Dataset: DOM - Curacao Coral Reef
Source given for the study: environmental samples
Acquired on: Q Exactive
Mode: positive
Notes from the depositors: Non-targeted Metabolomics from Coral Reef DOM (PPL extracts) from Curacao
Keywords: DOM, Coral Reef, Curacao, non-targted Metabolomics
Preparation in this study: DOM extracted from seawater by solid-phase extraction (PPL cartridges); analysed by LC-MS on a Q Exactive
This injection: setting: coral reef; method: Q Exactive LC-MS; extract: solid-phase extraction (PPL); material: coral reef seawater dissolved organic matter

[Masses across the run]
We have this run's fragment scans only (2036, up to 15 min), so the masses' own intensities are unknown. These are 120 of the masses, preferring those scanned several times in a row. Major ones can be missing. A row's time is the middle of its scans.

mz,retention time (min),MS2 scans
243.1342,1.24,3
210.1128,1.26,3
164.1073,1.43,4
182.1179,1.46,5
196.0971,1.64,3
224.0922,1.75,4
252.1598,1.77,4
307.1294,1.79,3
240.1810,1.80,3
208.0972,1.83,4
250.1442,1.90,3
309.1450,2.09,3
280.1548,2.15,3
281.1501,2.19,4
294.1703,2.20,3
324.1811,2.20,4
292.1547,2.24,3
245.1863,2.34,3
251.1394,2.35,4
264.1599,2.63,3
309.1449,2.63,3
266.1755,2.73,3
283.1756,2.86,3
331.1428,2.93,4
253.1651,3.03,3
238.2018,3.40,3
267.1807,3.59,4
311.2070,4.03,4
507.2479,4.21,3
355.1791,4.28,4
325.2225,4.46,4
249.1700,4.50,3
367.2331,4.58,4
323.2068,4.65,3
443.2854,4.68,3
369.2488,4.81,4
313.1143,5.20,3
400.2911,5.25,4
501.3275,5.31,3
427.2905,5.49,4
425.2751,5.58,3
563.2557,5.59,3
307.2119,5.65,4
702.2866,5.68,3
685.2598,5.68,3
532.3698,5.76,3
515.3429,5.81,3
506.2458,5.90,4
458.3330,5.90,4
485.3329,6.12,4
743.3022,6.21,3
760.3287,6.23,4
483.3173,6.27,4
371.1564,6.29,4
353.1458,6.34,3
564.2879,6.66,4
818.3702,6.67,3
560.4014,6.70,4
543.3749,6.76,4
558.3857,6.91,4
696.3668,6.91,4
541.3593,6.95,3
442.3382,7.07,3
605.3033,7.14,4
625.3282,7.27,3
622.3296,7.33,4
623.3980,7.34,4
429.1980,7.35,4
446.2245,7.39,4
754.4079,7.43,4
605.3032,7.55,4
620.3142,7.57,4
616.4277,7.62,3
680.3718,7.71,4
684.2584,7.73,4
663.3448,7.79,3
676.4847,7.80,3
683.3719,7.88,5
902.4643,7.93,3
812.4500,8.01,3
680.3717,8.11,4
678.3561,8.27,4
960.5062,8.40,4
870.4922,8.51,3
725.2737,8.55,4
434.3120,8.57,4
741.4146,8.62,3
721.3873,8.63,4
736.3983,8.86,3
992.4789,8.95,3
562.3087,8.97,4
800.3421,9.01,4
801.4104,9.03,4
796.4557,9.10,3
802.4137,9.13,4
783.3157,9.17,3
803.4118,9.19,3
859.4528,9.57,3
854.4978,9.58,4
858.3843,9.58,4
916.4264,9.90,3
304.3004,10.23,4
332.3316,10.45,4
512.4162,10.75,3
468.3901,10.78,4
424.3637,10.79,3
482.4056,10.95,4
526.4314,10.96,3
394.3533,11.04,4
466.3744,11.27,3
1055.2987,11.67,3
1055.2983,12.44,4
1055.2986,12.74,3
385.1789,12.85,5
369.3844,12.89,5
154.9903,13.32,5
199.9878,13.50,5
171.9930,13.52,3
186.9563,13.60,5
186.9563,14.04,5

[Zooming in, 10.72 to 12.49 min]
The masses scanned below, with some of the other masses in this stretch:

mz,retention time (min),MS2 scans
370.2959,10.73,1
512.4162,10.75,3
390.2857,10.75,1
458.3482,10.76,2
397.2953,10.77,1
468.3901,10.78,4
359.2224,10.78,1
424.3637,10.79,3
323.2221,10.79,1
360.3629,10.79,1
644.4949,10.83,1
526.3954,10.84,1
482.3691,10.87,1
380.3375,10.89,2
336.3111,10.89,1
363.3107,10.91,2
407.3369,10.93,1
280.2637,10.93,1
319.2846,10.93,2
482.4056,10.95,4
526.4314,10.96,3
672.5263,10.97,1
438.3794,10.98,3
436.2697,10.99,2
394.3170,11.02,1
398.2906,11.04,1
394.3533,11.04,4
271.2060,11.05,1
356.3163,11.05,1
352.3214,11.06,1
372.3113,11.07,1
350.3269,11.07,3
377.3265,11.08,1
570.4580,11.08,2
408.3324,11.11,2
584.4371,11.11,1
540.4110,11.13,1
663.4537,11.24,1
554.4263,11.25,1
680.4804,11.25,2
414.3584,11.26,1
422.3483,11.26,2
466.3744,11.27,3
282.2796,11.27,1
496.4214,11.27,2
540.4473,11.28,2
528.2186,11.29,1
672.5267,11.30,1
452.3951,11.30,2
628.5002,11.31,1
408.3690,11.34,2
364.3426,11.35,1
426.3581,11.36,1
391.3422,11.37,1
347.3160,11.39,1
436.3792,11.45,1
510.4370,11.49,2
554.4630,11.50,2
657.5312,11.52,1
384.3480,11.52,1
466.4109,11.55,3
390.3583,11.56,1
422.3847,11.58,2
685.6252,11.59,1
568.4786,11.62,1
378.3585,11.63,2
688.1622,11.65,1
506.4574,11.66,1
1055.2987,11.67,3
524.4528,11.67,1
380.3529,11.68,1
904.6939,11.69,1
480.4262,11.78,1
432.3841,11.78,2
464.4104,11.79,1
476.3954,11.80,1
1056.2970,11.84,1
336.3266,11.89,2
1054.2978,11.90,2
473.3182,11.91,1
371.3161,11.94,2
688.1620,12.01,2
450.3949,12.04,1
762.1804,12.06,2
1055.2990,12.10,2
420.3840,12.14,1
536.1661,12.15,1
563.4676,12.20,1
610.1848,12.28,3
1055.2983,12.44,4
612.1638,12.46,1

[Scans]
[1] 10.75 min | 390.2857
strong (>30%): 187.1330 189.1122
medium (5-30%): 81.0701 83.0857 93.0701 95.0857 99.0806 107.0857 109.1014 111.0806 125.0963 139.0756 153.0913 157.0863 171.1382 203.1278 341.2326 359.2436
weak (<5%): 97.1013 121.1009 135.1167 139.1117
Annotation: The ion is C20H40NO6+.
Peak assignments:
m/z 81.0701 C6H9+
m/z 83.0857 C6H11+
m/z 93.0701 C7H9+
m/z 95.0857 C7H11+
m/z 97.1013 C7H13+
m/z 99.0806 C6H11O+
m/z 107.0857 C8H11+
m/z 109.1014 C8H13+
m/z 111.0806 C7H11O+
m/z 125.0963 C8H13O+
m/z 139.0756 C8H11O2+
m/z 153.0913 C9H13O2+
m/z 157.0863 C8H13O3+
m/z 171.1382 C10H19O2+
m/z 187.1330 C10H19O3+
m/z 189.1122 C9H17O4+
m/z 203.1278 C10H19O4+ (C10H21NO2 lost)
m/z 341.2326 C19H33O5+
m/z 359.2436 C19H35O6+ (CH5N lost)

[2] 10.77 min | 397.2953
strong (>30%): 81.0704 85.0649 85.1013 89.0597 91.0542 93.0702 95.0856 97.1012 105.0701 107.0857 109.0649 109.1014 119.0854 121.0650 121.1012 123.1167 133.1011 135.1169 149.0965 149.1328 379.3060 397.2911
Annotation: Likely formula C23H40O5 ([M+H]+, ion C23H41O5+).
Peak assignments:
m/z 81.0704 C6H9+
m/z 85.0649 C5H9O+
m/z 85.1013 C6H13+
m/z 91.0542 C7H7+
m/z 93.0702 C7H9+
m/z 95.0856 C7H11+
m/z 97.1012 C7H13+
m/z 105.0701 C8H9+
m/z 107.0857 C8H11+
m/z 109.0649 C7H9O+
m/z 109.1014 C8H13+
m/z 119.0854 C9H11+
m/z 121.0650 C8H9O+
m/z 121.1012 C9H13+
m/z 123.1167 C9H15+
m/z 133.1011 C10H13+
m/z 135.1169 C10H15+
m/z 149.0965 C10H13O+
m/z 149.1328 C11H17+
m/z 397.2911 C23H41O5+ (precursor)

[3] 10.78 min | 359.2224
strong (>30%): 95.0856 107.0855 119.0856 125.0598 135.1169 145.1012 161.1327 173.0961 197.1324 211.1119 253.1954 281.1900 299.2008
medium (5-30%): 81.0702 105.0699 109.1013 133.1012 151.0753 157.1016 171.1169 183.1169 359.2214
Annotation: The ion is C22H31O4+.
Peak assignments:
m/z 81.0702 C6H9+
m/z 95.0856 C7H11+
m/z 105.0699 C8H9+
m/z 107.0855 C8H11+
m/z 109.1013 C8H13+
m/z 119.0856 C9H11+
m/z 125.0598 C7H9O2+
m/z 133.1012 C10H13+
m/z 135.1169 C10H15+
m/z 145.1012 C11H13+
m/z 151.0753 C9H11O2+
m/z 157.1016 C12H13+
m/z 161.1327 C12H17+ (C10H14O4 lost)
m/z 171.1169 C13H15+ (C9H16O4 lost)
m/z 173.0961 C12H13O+ (C10H18O3 lost)
m/z 183.1169 C14H15+ (C8H16O4 lost)
m/z 197.1324 C15H17+ (C7H14O4 lost)
m/z 211.1119 C15H15O+ (C7H16O3 lost)
m/z 253.1954 C19H25+ (C3H6O4 lost)
m/z 281.1900 C20H25O+ (C2H6O3 lost)
m/z 299.2008 C20H27O2+ (C2H4O2 lost)
m/z 359.2214 C22H31O4+ (precursor)

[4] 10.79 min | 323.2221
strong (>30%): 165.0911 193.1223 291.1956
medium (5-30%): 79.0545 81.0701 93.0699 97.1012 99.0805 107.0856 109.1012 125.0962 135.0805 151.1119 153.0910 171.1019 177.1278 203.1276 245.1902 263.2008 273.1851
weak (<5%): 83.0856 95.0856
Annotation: Likely formula C19H30O4 ([M+H]+, ion C19H31O4+).
Peak assignments:
m/z 79.0545 C6H7+
m/z 81.0701 C6H9+
m/z 83.0856 C6H11+
m/z 93.0699 C7H9+
m/z 95.0856 C7H11+
m/z 97.1012 C7H13+
m/z 99.0805 C6H11O+
m/z 107.0856 C8H11+
m/z 109.1012 C8H13+
m/z 125.0962 C8H13O+ (C11H18O3 lost)
m/z 135.0805 C9H11O+ (C10H20O3 lost)
m/z 151.1119 C10H15O+ (C9H16O3 lost)
m/z 153.0910 C9H13O2+ (C10H18O2 lost)
m/z 165.0911 C10H13O2+ (C9H18O2 lost)
m/z 171.1019 C9H15O3+ (C10H16O lost)
m/z 177.1278 C12H17O+ (C7H14O3 lost)
m/z 193.1223 C12H17O2+ (C7H14O2 lost)
m/z 203.1276 C10H19O4+ (C9H12 lost)
m/z 245.1902 C17H25O+ (C2H6O3 lost)
m/z 263.2008 C17H27O2+ (C2H4O2 lost)
m/z 273.1851 C18H25O2+
m/z 291.1956 C18H27O3+ (CH4O lost)

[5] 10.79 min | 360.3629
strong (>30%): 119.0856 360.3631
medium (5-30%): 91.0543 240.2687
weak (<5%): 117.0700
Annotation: The ion is C25H46N+. Likely class: Benzene and substituted derivatives.
Peak assignments:
m/z 91.0543 C7H7+
m/z 119.0856 C9H11+
m/z 240.2687 C16H34N+ (C9H12 lost)
m/z 360.3631 C25H46N+ (precursor)

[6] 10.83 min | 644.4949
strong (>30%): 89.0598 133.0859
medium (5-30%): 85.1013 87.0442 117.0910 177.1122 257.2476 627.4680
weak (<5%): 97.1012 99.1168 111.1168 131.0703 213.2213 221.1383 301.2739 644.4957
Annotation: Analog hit: Polidocanol | CCCCCCCCCCCCOCCOCCOCCOCCOCCOCCOCCOCCOCCO | [M+NH4]+ | delta +44.0262 | +C2H4O. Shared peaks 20, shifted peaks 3. Likely C32H66O11, observed as [M+NH4]+. The link is tentative.
Peak assignments:
m/z 85.1013 C6H13+
m/z 87.0442 C4H7O2+
m/z 89.0598 C4H9O2+
m/z 97.1012 C7H13+
m/z 99.1168 C7H15+
m/z 111.1168 C8H15+
m/z 117.0910 C6H13O2+
m/z 131.0703 C6H11O3+
m/z 133.0859 C6H13O3+
m/z 177.1122 C8H17O4+
m/z 213.2213 C14H29O+
m/z 221.1383 C10H21O5+
m/z 257.2476 C16H33O2+
m/z 301.2739 C18H37O3+
m/z 627.4680 C32H67O11+ (NH3 lost)
m/z 644.4957 C32H70NO11+ (precursor)

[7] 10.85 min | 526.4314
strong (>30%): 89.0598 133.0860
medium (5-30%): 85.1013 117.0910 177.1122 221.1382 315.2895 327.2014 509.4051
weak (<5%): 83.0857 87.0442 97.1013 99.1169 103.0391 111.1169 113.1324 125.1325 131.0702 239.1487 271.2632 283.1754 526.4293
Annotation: Likely formula C27H56O8 ([M+NH4]+, ion C27H60NO8+). Likely class: Organooxygen compounds.
Chance of each structure for C27H56O8 [M+NH4]+:
CCCCCCCCCCCCCOCCOCCOCCOCCOCCOCCOCCO (0.19)
CCCCCCCCCCCC(C)OCCOCCOCCOCCOCCOCCOCCO (in silico) (0.10)
other (0.71)
Peak assignments:
m/z 85.1013 C6H13+
m/z 87.0442 C4H7O2+
m/z 99.1169 C7H15+
m/z 103.0391 C4H7O3+
m/z 111.1169 C8H15+
m/z 117.0910 C6H13O2+
m/z 327.2014 C14H31O8+ (C13H29N lost)
m/z 509.4051 C27H57O8+ (NH3 lost)
m/z 526.4293 C27H60NO8+ (precursor)

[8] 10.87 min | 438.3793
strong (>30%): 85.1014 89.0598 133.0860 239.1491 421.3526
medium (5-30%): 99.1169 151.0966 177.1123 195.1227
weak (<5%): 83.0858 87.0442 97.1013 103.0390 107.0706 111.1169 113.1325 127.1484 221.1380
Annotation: Likely formula C23H48O6 ([M+NH4]+, ion C23H52NO6+). Likely class: Organooxygen compounds.
Peak assignments:
m/z 85.1014 C6H13+
m/z 99.1169 C7H15+
m/z 111.1169 C8H15+
m/z 151.0966 C6H15O4+
m/z 195.1227 C8H19O5+
m/z 239.1491 C10H23O6+ (C13H29N lost)
m/z 421.3526 C23H49O6+ (NH3 lost)

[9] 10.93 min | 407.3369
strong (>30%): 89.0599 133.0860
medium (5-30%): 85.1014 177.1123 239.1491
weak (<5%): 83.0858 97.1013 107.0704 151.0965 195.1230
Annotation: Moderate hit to Laureth-5, C(COCCCCCCCCCCCC)OCCOCCOCCOCCO; C22H46O6 as [M+H]+. The formula is firmer than the structure. Chain, branch and double-bond positions are not determined. Belongs to Organic oxygen compounds / Organooxygen compounds.
Peak assignments:
m/z 85.1014 C6H13+
m/z 97.1013 C7H13+
m/z 151.0965 C6H15O4+
m/z 195.1230 C8H19O5+
m/z 239.1491 C10H23O6+ (C12H24 lost)

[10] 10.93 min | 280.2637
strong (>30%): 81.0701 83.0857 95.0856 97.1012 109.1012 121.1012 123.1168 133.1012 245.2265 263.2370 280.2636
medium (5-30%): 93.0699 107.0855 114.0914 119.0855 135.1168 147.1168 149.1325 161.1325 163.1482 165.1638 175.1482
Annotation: The ion is C18H34NO+.
Peak assignments:
m/z 81.0701 C6H9+ (C12H25NO lost)
m/z 83.0857 C6H11+ (C12H23NO lost)
m/z 93.0699 C7H9+ (C11H25NO lost)
m/z 95.0856 C7H11+ (C11H23NO lost)
m/z 97.1012 C7H13+ (C11H21NO lost)
m/z 107.0855 C8H11+ (C10H23NO lost)
m/z 109.1012 C8H13+ (C10H21NO lost)
m/z 114.0914 C6H12NO+ (C12H22 lost)
m/z 119.0855 C9H11+
m/z 121.1012 C9H13+ (C9H21NO lost)
m/z 123.1168 C9H15+ (C9H19NO lost)
m/z 133.1012 C10H13+
m/z 135.1168 C10H15+ (C8H19NO lost)
m/z 147.1168 C11H15+
m/z 149.1325 C11H17+ (C7H17NO lost)
m/z 163.1482 C12H19+ (C6H15NO lost)
m/z 165.1638 C12H21+ (C6H13NO lost)
m/z 245.2265 C18H29+ (H2O + NH3 lost)
m/z 263.2370 C18H31O+ (NH3 lost)
m/z 280.2636 C18H34NO+ (precursor)

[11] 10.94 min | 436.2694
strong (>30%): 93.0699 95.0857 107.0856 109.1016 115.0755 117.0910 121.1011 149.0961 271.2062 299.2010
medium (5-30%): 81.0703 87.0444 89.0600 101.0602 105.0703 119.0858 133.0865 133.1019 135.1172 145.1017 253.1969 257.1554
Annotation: Likely formula C24H34O6 ([M+NH4]+, ion C24H38NO6+).
Peak assignments:
m/z 81.0703 C6H9+
m/z 87.0444 C4H7O2+
m/z 93.0699 C7H9+
m/z 95.0857 C7H11+
m/z 101.0602 C5H9O2+
m/z 105.0703 C8H9+
m/z 107.0856 C8H11+
m/z 109.1016 C8H13+
m/z 115.0755 C6H11O2+
m/z 117.0910 C6H13O2+
m/z 119.0858 C9H11+
m/z 121.1011 C9H13+
m/z 133.1019 C10H13+
m/z 135.1172 C10H15+
m/z 145.1017 C11H13+
m/z 149.0961 C10H13O+
m/z 271.2062 C19H27O+ (C5H11NO5 lost)
m/z 299.2010 C20H27O2+ (C4H11NO4 lost)

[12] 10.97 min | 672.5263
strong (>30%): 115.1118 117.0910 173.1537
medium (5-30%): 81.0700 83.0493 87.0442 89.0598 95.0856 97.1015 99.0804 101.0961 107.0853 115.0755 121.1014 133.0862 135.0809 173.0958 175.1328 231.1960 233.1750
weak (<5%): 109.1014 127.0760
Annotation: Likely formula C34H70O11 ([M+NH4]+, ion C34H74NO11+). Likely class: Organooxygen compounds.
Chance of each structure for C34H70O11 [M+NH4]+:
CCCCOC(C)COC(C)COC(C)COC(C)COC(C)COC(C)COC(C)COC(C)COC(C)COC(C)CO (0.15)
CCCCOCC(C)OCC(C)OCC(C)OCC(C)OCC(C)OCC(C)OCC(C)OCC(C)OCC(C)OCC(C)O (in silico) (0.12)
other (0.73)
Peak assignments:
m/z 81.0700 C6H9+
m/z 83.0493 C5H7O+
m/z 87.0442 C4H7O2+
m/z 89.0598 C4H9O2+
m/z 95.0856 C7H11+
m/z 97.1015 C7H13+
m/z 99.0804 C6H11O+
m/z 101.0961 C6H13O+
m/z 107.0853 C8H11+
m/z 109.1014 C8H13+
m/z 115.0755 C6H11O2+
m/z 115.1118 C7H15O+
m/z 117.0910 C6H13O2+
m/z 121.1014 C9H13+
m/z 127.0760 C7H11O2+
m/z 133.0862 C6H13O3+
m/z 135.0809 C9H11O+
m/z 173.0958 C12H13O+
m/z 173.1537 C10H21O2+
m/z 175.1328 C9H19O3+
m/z 231.1960 C13H27O3+
m/z 233.1750 C12H25O4+

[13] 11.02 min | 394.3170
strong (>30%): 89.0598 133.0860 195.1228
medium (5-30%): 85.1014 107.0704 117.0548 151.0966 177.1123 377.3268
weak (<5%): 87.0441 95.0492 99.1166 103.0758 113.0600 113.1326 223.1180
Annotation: Likely formula C20H40O6 ([M+NH4]+, ion C20H44NO6+).
Peak assignments:
m/z 85.1014 C6H13+
m/z 89.0598 C4H9O2+
m/z 107.0704 C4H11O3+
m/z 117.0548 C5H9O3+
m/z 133.0860 C6H13O3+
m/z 151.0966 C6H15O4+
m/z 177.1123 C8H17O4+
m/z 195.1228 C8H19O5+ (C12H25NO lost)

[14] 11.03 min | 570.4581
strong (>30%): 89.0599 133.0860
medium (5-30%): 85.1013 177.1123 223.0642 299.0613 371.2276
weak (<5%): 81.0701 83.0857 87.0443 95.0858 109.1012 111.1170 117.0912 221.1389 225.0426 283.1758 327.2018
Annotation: Likely formula C29H60O9 ([M+NH4]+, ion C29H64NO9+). Likely class: Organooxygen compounds.
Chance of each structure for C29H60O9 [M+NH4]+:
CCCCCCCCCCCC(C)OCCOCCOCCOCCOCCOCCOCCOCCO (0.26)
CCCCCCCCCCCCCOCCOCCOCCOCCOCCOCCOCCOCCO (0.14)
CCCCCCCCCCC(CC)OCCOCCOCCOCCOCCOCCOCCOCCO (in silico) (0.04)
CCCCCCC(CCCCCC)OCCOCCOCCOCCOCCOCCOCCOCCO (in silico) (0.03)
other (0.53)
Peak assignments:
m/z 85.1013 C6H13+
m/z 87.0443 C4H7O2+
m/z 89.0599 C4H9O2+
m/z 117.0912 C6H13O2+
m/z 133.0860 C6H13O3+
m/z 177.1123 C8H17O4+
m/z 283.1758 C12H27O7+
m/z 371.2276 C16H35O9+ (C13H29N lost)

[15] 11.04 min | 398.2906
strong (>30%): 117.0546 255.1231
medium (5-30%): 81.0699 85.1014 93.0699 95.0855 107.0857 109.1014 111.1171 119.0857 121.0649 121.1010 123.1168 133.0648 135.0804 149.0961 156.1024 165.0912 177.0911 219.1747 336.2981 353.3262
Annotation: The ion is C22H40NO5+.
Peak assignments:
m/z 81.0699 C6H9+
m/z 85.1014 C6H13+
m/z 93.0699 C7H9+
m/z 95.0855 C7H11+
m/z 107.0857 C8H11+
m/z 109.1014 C8H13+
m/z 111.1171 C8H15+
m/z 117.0546 C5H9O3+
m/z 119.0857 C9H11+
m/z 121.0649 C8H9O+
m/z 121.1010 C9H13+
m/z 123.1168 C9H15+
m/z 133.0648 C9H9O+
m/z 135.0804 C9H11O+
m/z 149.0961 C10H13O+
m/z 156.1024 C8H14NO2+
m/z 165.0912 C10H13O2+
m/z 177.0911 C11H13O2+
m/z 219.1747 C15H23O+ (C7H17NO4 lost)
m/z 255.1231 C13H19O5+ (C9H21N lost)

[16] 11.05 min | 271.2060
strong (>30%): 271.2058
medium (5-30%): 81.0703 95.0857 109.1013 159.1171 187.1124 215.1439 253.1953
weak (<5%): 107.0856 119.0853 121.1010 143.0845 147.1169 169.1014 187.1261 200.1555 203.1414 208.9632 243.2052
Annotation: The ion is C19H27O+.
Chance of each structure for C19H28O2 [M+H-H2O]+:
Fischeria A, C=CC1(C)CCC2(C)C3=CC(=O)OC3C(C)(C)CCC2C1 (0.11)
CC(C=CC1=C(C)CCCC1(C)C)=CC=CC(C)C(=O)O (0.04)
other (0.85)
Peak assignments:
m/z 81.0703 C6H9+ (C13H18O lost)
m/z 95.0857 C7H11+ (C12H16O lost)
m/z 107.0856 C8H11+ (C11H16O lost)
m/z 109.1013 C8H13+ (C11H14O lost)
m/z 119.0853 C9H11+ (C10H16O lost)
m/z 121.1010 C9H13+ (C10H14O lost)
m/z 147.1169 C11H15+ (C8H12O lost)
m/z 159.1171 C12H15+ (C7H12O lost)
m/z 169.1014 C13H13+ (C6H14O lost)
m/z 187.1124 C13H15O+ (C6H12 lost)
m/z 200.1555 C15H20+•
m/z 215.1439 C15H19O+ (C4H8 lost)
m/z 253.1953 C19H25+ (H2O lost)
m/z 271.2058 C19H27O+ (precursor)

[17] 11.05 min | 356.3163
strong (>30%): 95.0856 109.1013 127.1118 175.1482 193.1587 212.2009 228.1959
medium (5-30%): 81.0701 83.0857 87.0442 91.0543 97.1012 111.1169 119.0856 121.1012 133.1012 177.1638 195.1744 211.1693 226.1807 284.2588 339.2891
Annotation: The ion is C21H42NO3+.
Peak assignments:
m/z 81.0701 C6H9+
m/z 83.0857 C6H11+
m/z 87.0442 C4H7O2+
m/z 91.0543 C7H7+
m/z 95.0856 C7H11+
m/z 97.1012 C7H13+
m/z 109.1013 C8H13+
m/z 111.1169 C8H15+
m/z 119.0856 C9H11+
m/z 121.1012 C9H13+
m/z 127.1118 C8H15O+
m/z 133.1012 C10H13+
m/z 175.1482 C13H19+
m/z 177.1638 C13H21+
m/z 193.1587 C13H21O+
m/z 195.1744 C13H23O+ (C8H19NO2 lost)
m/z 211.1693 C13H23O2+ (C8H19NO lost)
m/z 212.2009 C13H26NO+ (C8H16O2 lost)
m/z 226.1807 C13H24NO2+ (C8H18O lost)
m/z 228.1959 C13H26NO2+ (C8H16O lost)
m/z 284.2588 C17H34NO2+ (C4H8O lost)
m/z 339.2891 C21H39O3+ (NH3 lost)

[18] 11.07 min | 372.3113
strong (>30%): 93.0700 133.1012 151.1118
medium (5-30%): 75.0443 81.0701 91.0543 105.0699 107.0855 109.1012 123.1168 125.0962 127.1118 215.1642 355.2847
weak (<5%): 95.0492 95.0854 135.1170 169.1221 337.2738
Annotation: Likely formula C21H38O4 ([M+NH4]+, ion C21H42NO4+).
Peak assignments:
m/z 75.0443 C3H7O2+
m/z 81.0701 C6H9+
m/z 91.0543 C7H7+
m/z 93.0700 C7H9+
m/z 105.0699 C8H9+
m/z 107.0855 C8H11+
m/z 109.1012 C8H13+
m/z 123.1168 C9H15+
m/z 125.0962 C8H13O+
m/z 127.1118 C8H15O+
m/z 133.1012 C10H13+
m/z 151.1118 C10H15O+
m/z 215.1642 C12H23O3+ (C9H19NO lost)
m/z 355.2847 C21H39O4+ (NH3 lost)

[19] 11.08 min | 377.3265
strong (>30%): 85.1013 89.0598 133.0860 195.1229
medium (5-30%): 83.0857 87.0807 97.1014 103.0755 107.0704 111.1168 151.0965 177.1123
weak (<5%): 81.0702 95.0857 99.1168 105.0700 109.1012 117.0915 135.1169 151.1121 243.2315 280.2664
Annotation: The ion is C21H45O5+.
Peak assignments:
m/z 81.0702 C6H9+
m/z 83.0857 C6H11+
m/z 85.1013 C6H13+
m/z 87.0807 C5H11O+
m/z 95.0857 C7H11+
m/z 97.1014 C7H13+
m/z 103.0755 C5H11O2+
m/z 105.0700 C8H9+
m/z 107.0704 C4H11O3+
m/z 111.1168 C8H15+
m/z 135.1169 C10H15+
m/z 151.0965 C6H15O4+
m/z 195.1229 C8H19O5+ (C13H26 lost)

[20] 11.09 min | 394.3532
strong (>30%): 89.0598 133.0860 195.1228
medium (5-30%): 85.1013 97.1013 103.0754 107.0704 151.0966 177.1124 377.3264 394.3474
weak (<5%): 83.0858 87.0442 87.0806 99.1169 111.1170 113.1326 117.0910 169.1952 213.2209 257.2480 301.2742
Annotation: Likely formula C21H44O5 ([M+NH4]+, ion C21H48NO5+). Likely class: Organooxygen compounds.
Chance of each structure for C21H44O5 [M+NH4]+:
2-[2-[2-(2-tridecoxyethoxy)ethoxy]ethoxy]ethanol, CCCCCCCCCCCCCOCCOCCOCCOCCO (0.39)
2-[2-[2-[2-(11-methyldodecoxy)ethoxy]ethoxy]ethoxy]ethanol, CC(C)CCCCCCCCCCOCCOCCOCCOCCO (0.11)
CCCCCCCCCC(C)CCOCCOCCOCCOCCO (in silico) (0.03)
other (0.47)
Peak assignments:
m/z 85.1013 C6H13+
m/z 97.1013 C7H13+
m/z 99.1169 C7H15+
m/z 103.0754 C5H11O2+
m/z 107.0704 C4H11O3+
m/z 111.1170 C8H15+
m/z 151.0966 C6H15O4+
m/z 195.1228 C8H19O5+ (C13H29N lost)
m/z 301.2742 C18H37O3+
m/z 377.3264 C21H45O5+ (NH3 lost)

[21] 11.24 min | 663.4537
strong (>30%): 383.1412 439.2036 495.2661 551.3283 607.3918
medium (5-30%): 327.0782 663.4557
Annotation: [M+H]+, C42H63O4P, CC(C)(C)c1ccc(OP(=O)(Oc2ccc(C(C)(C)C)cc2C(C)(C)C)Oc2ccc(C(C)(C)C)cc2C(C)(C)C)c(C(C)(C)C)c1, Tris(2,4-di-tert-butylphenyl)phosphate [level 2].
Peak assignments:
m/z 383.1412 C22H24O4P+
m/z 439.2036 C26H32O4P+
m/z 495.2661 C30H40O4P+ (C12H24 lost)
m/z 551.3283 C34H48O4P+ (C8H16 lost)
m/z 607.3918 C38H56O4P+ (C4H8 lost)
m/z 663.4557 C42H64O4P+ (precursor)

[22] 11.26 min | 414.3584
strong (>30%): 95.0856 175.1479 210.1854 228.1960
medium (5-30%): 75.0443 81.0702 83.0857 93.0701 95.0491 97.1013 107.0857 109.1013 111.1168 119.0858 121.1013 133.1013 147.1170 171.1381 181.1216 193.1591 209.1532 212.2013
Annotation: Tentative composition C24H48NO4+.
Peak assignments:
m/z 75.0443 C3H7O2+
m/z 81.0702 C6H9+
m/z 83.0857 C6H11+
m/z 93.0701 C7H9+
m/z 95.0491 C6H7O+
m/z 95.0856 C7H11+
m/z 97.1013 C7H13+
m/z 107.0857 C8H11+
m/z 109.1013 C8H13+
m/z 111.1168 C8H15+
m/z 119.0858 C9H11+
m/z 121.1013 C9H13+
m/z 133.1013 C10H13+
m/z 147.1170 C11H15+
m/z 171.1381 C10H19O2+
m/z 175.1479 C13H19+
m/z 181.1216 C11H17O2+
m/z 193.1591 C13H21O+
m/z 209.1532 C13H21O2+
m/z 210.1854 C13H24NO+
m/z 212.2013 C13H26NO+
m/z 228.1960 C13H26NO2+ (C11H22O2 lost)

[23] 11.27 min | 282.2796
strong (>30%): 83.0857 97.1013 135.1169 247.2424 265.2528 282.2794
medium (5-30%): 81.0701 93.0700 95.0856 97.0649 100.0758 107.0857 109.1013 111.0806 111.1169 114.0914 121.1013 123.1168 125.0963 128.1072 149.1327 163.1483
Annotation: FA 18:1 amide, C18H35NO, [M+H]+ (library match). (fatty acid amide).
Peak assignments:
m/z 81.0701 C6H9+
m/z 83.0857 C6H11+ (C12H25NO lost)
m/z 93.0700 C7H9+
m/z 95.0856 C7H11+ (C11H25NO lost)
m/z 97.0649 C6H9O+ (C12H27N lost)
m/z 97.1013 C7H13+ (C11H23NO lost)
m/z 100.0758 C5H10NO+ (C13H26 lost)
m/z 107.0857 C8H11+
m/z 109.1013 C8H13+ (C10H23NO lost)
m/z 111.0806 C7H11O+ (C11H25N lost)
m/z 111.1169 C8H15+ (C10H21NO lost)
m/z 114.0914 C6H12NO+ (C12H24 lost)
m/z 121.1013 C9H13+
m/z 123.1168 C9H15+ (C9H21NO lost)
m/z 125.0963 C8H13O+ (C10H23N lost)
m/z 128.1072 C7H14NO+ (C11H22 lost)
m/z 135.1169 C10H15+
m/z 149.1327 C11H17+
m/z 247.2424 C18H31+ (H2O + NH3 lost)
m/z 265.2528 C18H33O+ (NH3 lost)
m/z 282.2794 C18H36NO+ (precursor)

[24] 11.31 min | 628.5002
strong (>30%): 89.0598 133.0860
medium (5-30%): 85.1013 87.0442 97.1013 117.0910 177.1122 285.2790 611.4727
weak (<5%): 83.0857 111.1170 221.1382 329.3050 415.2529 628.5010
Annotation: Level 3: related to the [M+NH4]+ ion of Polidocanol, CCCCCCCCCCCCOCCOCCOCCOCCOCCOCCOCCOCCOCCO, with +C2H4 (+28.0313 Da). (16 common, 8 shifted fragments) Ion C32H70NO10+, neutral C32H66O10. Probably C2H4 more (chain two carbons longer, or two methyls); the site is not known.
Peak assignments:
m/z 83.0857 C6H11+
m/z 85.1013 C6H13+
m/z 87.0442 C4H7O2+
m/z 89.0598 C4H9O2+
m/z 97.1013 C7H13+
m/z 111.1170 C8H15+
m/z 117.0910 C6H13O2+
m/z 133.0860 C6H13O3+
m/z 177.1122 C8H17O4+
m/z 221.1382 C10H21O5+
m/z 285.2790 C18H37O2+
m/z 329.3050 C20H41O3+
m/z 415.2529 C18H39O10+
m/z 611.4727 C32H67O10+ (NH3 lost)
m/z 628.5010 C32H70NO10+ (precursor)

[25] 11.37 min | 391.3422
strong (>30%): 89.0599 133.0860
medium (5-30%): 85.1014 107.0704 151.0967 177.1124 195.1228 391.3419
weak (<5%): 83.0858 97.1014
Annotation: The ion is C22H47O5+.
Peak assignments:
m/z 85.1014 C6H13+
m/z 107.0704 C4H11O3+
m/z 151.0967 C6H15O4+
m/z 195.1228 C8H19O5+ (C14H28 lost)
m/z 391.3419 C22H47O5+ (precursor)

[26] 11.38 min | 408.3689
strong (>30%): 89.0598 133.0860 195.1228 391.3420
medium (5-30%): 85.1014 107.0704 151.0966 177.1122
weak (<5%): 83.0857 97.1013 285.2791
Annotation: Tentatively 2-[2-[2-(2-tetradecoxyethoxy)ethoxy]ethoxy]ethanol, CCCCCCCCCCCCCCOCCOCCOCCOCCO or a related isomer (C22H46O5, [M+NH4]+). Likely class: Organooxygen compounds.
Peak assignments:
m/z 85.1014 C6H13+
m/z 107.0704 C4H11O3+
m/z 151.0966 C6H15O4+
m/z 195.1228 C8H19O5+
m/z 391.3420 C22H47O5+ (NH3 lost)

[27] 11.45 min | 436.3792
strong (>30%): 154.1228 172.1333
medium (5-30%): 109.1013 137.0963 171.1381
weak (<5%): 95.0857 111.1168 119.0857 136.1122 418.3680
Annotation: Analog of FA 18:1 amide of gamma-aminobutyric acid; mass difference +68.0626, +C5H8. (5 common, 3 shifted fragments) Formula C27H49NO3, [M+H]+. The formula is firmer than the structure.
Peak assignments:
m/z 95.0857 C7H11+
m/z 109.1013 C8H13+
m/z 137.0963 C9H13O+
m/z 154.1228 C9H16NO+
m/z 172.1333 C9H18NO2+

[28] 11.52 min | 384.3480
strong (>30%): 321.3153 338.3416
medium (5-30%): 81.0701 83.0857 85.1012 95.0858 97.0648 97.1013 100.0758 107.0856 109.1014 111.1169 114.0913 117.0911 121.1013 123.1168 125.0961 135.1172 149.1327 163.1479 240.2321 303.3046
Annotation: Likely formula C23H45NO3 ([M+H]+, ion C23H46NO3+).
Chance of each structure for C23H45NO3 [M+H]+:
23-amino-23-oxotricosanoic acid, NC(=O)CCCCCCCCCCCCCCCCCCCCCC(=O)O (0.14)
other (0.86)
Peak assignments:
m/z 81.0701 C6H9+
m/z 83.0857 C6H11+
m/z 85.1012 C6H13+
m/z 95.0858 C7H11+
m/z 97.0648 C6H9O+
m/z 97.1013 C7H13+
m/z 100.0758 C5H10NO+
m/z 107.0856 C8H11+
m/z 109.1014 C8H13+
m/z 111.1169 C8H15+
m/z 114.0913 C6H12NO+
m/z 117.0911 C6H13O2+
m/z 121.1013 C9H13+
m/z 123.1168 C9H15+
m/z 125.0961 C8H13O+
m/z 135.1172 C10H15+
m/z 149.1327 C11H17+
m/z 163.1479 C12H19+
m/z 240.2321 C15H30NO+ (C8H16O2 lost)
m/z 303.3046 C22H39+
m/z 321.3153 C22H41O+ (CH5NO2 lost)
m/z 338.3416 C22H44NO+ (CH2O2 lost)

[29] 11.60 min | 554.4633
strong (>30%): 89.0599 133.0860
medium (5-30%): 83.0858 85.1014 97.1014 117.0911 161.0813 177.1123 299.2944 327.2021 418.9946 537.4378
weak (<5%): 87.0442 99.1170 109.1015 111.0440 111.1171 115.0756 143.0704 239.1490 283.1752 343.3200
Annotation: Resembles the [M+NH4]+ spectrum of Polidocanol (CCCCCCCCCCCCOCCOCCOCCOCCOCCOCCOCCOCCOCCO, m/z 600.4681); the precursor differs by -CH2O2. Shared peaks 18, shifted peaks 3. So [M+NH4]+ of C29H60O8. The formula is firmer than the structure.
Peak assignments:
m/z 83.0858 C6H11+
m/z 85.1014 C6H13+
m/z 87.0442 C4H7O2+
m/z 97.1014 C7H13+
m/z 99.1170 C7H15+
m/z 111.1171 C8H15+
m/z 117.0911 C6H13O2+
m/z 239.1490 C10H23O6+
m/z 283.1752 C12H27O7+
m/z 327.2021 C14H31O8+
m/z 537.4378 C29H61O8+ (NH3 lost)

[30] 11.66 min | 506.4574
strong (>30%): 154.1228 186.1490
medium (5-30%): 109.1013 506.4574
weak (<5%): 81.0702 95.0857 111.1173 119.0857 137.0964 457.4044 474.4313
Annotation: The ion is C32H60NO3+.
Peak assignments:
m/z 95.0857 C7H11+
m/z 109.1013 C8H13+
m/z 137.0964 C9H13O+
m/z 154.1228 C9H16NO+
m/z 186.1490 C10H20NO2+
m/z 474.4313 C31H56NO2+ (CH4O lost)
m/z 506.4574 C32H60NO3+ (precursor)

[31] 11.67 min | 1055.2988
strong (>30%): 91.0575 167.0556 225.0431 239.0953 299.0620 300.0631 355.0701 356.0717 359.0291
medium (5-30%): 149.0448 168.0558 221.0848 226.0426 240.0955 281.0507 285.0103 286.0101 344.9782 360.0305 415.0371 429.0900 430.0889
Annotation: Small ions: 168.0558 C10H6N3+, 149.0448 C5H9O5+.

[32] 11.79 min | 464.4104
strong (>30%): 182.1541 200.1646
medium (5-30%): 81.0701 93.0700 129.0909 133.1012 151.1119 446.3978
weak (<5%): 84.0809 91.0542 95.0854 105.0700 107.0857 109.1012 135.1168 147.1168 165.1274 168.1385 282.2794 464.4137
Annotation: The ion is C29H54NO3+.
Peak assignments:
m/z 81.0701 C6H9+
m/z 93.0700 C7H9+
m/z 129.0909 C7H13O2+
m/z 133.1012 C10H13+
m/z 147.1168 C11H15+
m/z 151.1119 C10H15O+
m/z 182.1541 C11H20NO+
m/z 200.1646 C11H22NO2+
m/z 464.4137 C29H54NO3+ (precursor)

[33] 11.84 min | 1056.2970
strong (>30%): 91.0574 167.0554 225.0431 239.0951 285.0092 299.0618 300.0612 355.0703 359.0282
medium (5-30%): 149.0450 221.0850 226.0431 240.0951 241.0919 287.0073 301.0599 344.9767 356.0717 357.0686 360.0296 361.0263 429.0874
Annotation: Likely siloxane background ion.

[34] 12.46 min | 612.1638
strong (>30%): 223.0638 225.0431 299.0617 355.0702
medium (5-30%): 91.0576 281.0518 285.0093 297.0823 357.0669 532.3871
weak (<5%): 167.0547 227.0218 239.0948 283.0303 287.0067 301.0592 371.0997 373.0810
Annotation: Likely siloxane background ion.

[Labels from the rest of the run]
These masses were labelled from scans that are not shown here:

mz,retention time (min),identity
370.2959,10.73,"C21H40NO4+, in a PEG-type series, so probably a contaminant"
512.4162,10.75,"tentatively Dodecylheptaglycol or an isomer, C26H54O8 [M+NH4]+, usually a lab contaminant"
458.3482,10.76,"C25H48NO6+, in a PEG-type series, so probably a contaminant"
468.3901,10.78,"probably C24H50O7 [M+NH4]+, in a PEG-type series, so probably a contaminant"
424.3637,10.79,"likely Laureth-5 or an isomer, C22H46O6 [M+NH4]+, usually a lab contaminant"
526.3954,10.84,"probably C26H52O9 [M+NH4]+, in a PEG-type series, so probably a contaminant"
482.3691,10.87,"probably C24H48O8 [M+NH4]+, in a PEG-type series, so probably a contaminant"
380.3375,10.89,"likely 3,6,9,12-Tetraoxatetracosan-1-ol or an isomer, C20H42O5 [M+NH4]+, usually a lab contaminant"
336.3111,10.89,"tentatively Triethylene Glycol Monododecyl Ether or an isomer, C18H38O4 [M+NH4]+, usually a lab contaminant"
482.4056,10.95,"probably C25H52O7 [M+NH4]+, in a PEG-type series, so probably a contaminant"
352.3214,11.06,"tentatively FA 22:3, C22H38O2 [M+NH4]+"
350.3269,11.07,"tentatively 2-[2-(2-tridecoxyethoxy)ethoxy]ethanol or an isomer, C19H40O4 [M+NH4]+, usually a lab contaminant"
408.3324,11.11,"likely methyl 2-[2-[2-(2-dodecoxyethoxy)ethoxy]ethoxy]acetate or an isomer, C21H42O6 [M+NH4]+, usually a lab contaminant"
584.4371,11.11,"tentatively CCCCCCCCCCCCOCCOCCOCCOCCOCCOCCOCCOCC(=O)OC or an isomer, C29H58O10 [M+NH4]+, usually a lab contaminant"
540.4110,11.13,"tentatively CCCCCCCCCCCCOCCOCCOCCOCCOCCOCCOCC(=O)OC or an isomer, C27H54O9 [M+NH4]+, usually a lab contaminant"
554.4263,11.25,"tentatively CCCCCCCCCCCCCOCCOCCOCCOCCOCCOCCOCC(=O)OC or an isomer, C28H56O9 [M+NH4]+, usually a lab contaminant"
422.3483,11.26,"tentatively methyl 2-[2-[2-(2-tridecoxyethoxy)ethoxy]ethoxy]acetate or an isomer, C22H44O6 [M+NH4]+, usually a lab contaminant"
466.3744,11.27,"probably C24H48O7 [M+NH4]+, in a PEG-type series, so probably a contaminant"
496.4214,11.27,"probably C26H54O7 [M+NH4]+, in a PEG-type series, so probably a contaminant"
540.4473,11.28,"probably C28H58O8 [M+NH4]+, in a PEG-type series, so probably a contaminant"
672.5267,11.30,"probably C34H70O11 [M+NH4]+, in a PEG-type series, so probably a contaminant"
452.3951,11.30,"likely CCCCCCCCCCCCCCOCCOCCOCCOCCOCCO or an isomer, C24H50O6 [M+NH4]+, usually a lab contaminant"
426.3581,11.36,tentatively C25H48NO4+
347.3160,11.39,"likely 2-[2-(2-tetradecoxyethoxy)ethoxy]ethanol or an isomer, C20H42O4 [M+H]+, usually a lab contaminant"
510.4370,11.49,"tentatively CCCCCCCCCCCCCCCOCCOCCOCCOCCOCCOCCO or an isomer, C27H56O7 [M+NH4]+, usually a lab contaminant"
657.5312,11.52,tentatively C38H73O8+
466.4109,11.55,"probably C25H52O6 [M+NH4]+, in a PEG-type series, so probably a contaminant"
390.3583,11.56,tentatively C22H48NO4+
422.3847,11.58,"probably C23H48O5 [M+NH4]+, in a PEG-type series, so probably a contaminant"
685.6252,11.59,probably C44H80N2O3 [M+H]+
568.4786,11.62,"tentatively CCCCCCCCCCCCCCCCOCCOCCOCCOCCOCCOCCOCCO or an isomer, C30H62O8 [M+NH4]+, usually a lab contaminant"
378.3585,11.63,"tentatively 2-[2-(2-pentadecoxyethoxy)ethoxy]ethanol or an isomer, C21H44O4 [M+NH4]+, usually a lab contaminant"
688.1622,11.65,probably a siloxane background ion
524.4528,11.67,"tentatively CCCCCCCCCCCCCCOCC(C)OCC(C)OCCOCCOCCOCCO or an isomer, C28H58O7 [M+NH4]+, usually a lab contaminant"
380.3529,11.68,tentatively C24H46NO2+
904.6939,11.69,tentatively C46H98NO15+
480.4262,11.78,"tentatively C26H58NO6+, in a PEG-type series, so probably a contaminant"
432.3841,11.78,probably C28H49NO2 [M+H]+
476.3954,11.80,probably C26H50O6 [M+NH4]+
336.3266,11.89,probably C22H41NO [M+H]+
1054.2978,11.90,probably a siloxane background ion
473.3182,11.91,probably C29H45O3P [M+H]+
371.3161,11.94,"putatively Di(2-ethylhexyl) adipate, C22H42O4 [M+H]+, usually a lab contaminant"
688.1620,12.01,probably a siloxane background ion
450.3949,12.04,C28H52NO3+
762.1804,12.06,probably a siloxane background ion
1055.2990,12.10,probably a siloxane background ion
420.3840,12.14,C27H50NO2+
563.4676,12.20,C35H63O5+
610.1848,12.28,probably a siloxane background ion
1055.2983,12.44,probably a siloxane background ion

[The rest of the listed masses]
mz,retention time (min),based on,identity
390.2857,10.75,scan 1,C20H40NO6+
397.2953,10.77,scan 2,probably C23H40O5 [M+H]+
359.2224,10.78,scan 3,C22H31O4+
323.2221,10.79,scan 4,probably C19H30O4 [M+H]+
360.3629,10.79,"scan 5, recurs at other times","C25H46N+ (perhaps background, or a peak's tail)"
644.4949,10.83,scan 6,"probably C32H66O11 [M+NH4]+, in a PEG-type series, so probably a contaminant"
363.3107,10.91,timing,"probably [M+H]+ of the molecule that gives 380.3375 (likely 3,6,9,12-Tetraoxatetracosan-1-ol or an isomer), usually a lab contaminant"
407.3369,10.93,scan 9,"tentatively Laureth-5 or an isomer, C22H46O6 [M+H]+, usually a lab contaminant"
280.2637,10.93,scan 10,C18H34NO+
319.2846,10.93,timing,"probably [M+H]+ of the molecule that gives 336.3111 (tentatively Triethylene Glycol Monododecyl Ether or an isomer), usually a lab contaminant"
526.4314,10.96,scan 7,"probably C27H56O8 [M+NH4]+, in a PEG-type series, so probably a contaminant"
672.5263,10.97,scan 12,"probably C34H70O11 [M+NH4]+, in a PEG-type series, so probably a contaminant"
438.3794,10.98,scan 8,"probably C23H48O6 [M+NH4]+, in a PEG-type series, so probably a contaminant"
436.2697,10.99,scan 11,probably C24H34O6 [M+NH4]+
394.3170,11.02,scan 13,"probably C20H40O6 [M+NH4]+, in a PEG-type series, so probably a contaminant"
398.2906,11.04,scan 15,C22H40NO5+
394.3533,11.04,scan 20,"probably C21H44O5 [M+NH4]+, in a PEG-type series, so probably a contaminant"
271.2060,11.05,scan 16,C19H27O+
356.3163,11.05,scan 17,C21H42NO3+
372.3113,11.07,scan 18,probably C21H38O4 [M+NH4]+
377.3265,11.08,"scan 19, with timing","probably [M+H]+ of the molecule that gives 394.3533 (C21H44O5), in a PEG-type series, so probably a contaminant"
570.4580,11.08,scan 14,"probably C29H60O9 [M+NH4]+, in a PEG-type series, so probably a contaminant"
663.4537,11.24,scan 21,"putatively Tris(2,4-di-tert-butylphenyl)phosphate, C42H63O4P [M+H]+, usually a lab contaminant"
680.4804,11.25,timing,"probably [M+NH4]+ of the molecule that gives 663.4537 (putatively Tris(2,4-di-tert-butylphenyl)phosphate), usually a lab contaminant"
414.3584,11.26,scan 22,tentatively C24H48NO4+
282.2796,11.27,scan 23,"putatively FA 18:1 amide, C18H35NO [M+H]+, usually a lab contaminant"
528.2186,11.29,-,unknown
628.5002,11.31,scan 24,"probably C32H66O10 [M+NH4]+, in a PEG-type series, so probably a contaminant"
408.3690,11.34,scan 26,"tentatively 2-[2-[2-(2-tetradecoxyethoxy)ethoxy]ethoxy]ethanol or an isomer, C22H46O5 [M+NH4]+, usually a lab contaminant"
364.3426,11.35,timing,"probably [M+NH4]+ of the molecule that gives 347.3160 (likely 2-[2-(2-tetradecoxyethoxy)ethoxy]ethanol or an isomer), usually a lab contaminant"
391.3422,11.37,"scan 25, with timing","probably [M+H]+ of the molecule that gives 408.3690 (C22H46O5), usually a lab contaminant"
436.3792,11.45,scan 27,probably C27H49NO3 [M+H]+
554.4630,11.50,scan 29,"probably C29H60O8 [M+NH4]+, in a PEG-type series, so probably a contaminant"
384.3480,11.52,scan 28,probably C23H45NO3 [M+H]+
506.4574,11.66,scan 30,C32H60NO3+
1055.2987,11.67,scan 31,unknown
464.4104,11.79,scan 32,C29H54NO3+
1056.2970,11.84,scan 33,probably a siloxane background ion
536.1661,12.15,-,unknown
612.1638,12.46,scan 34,probably a siloxane background ion

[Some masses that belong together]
- At 10.89 min, 2 masses probably come from one molecule, likely 3,6,9,12-Tetraoxatetracosan-1-ol or an isomer (C20H42O5), usually a lab contaminant: 380.3375 [M+NH4]+ and 363.3107 [M+H]+.
- At 10.89 min, 2 masses probably come from one molecule, tentatively Triethylene Glycol Monododecyl Ether or an isomer (C18H38O4), usually a lab contaminant: 336.3111 [M+NH4]+ and 319.2846 [M+H]+.
- At 11.04 min, 2 masses probably come from one molecule, C21H44O5, in a PEG-type series, so probably a contaminant: 394.3533 [M+NH4]+ and 377.3265 [M+H]+.
- At 11.24 min, 2 masses probably come from one molecule, putatively Tris(2,4-di-tert-butylphenyl)phosphate (C42H63O4P), usually a lab contaminant: 663.4537 [M+H]+ and 680.4804 [M+NH4]+.
- At 11.34 min, 2 masses probably come from one molecule, tentatively 2-[2-[2-(2-tetradecoxyethoxy)ethoxy]ethoxy]ethanol or an isomer (C22H46O5), usually a lab contaminant: 408.3690 [M+NH4]+ and 391.3422 [M+H]+.
- At 11.39 min, 2 masses probably come from one molecule, likely 2-[2-(2-tetradecoxyethoxy)ethoxy]ethanol or an isomer (C20H42O4), usually a lab contaminant: 347.3160 [M+H]+ and 364.3426 [M+NH4]+.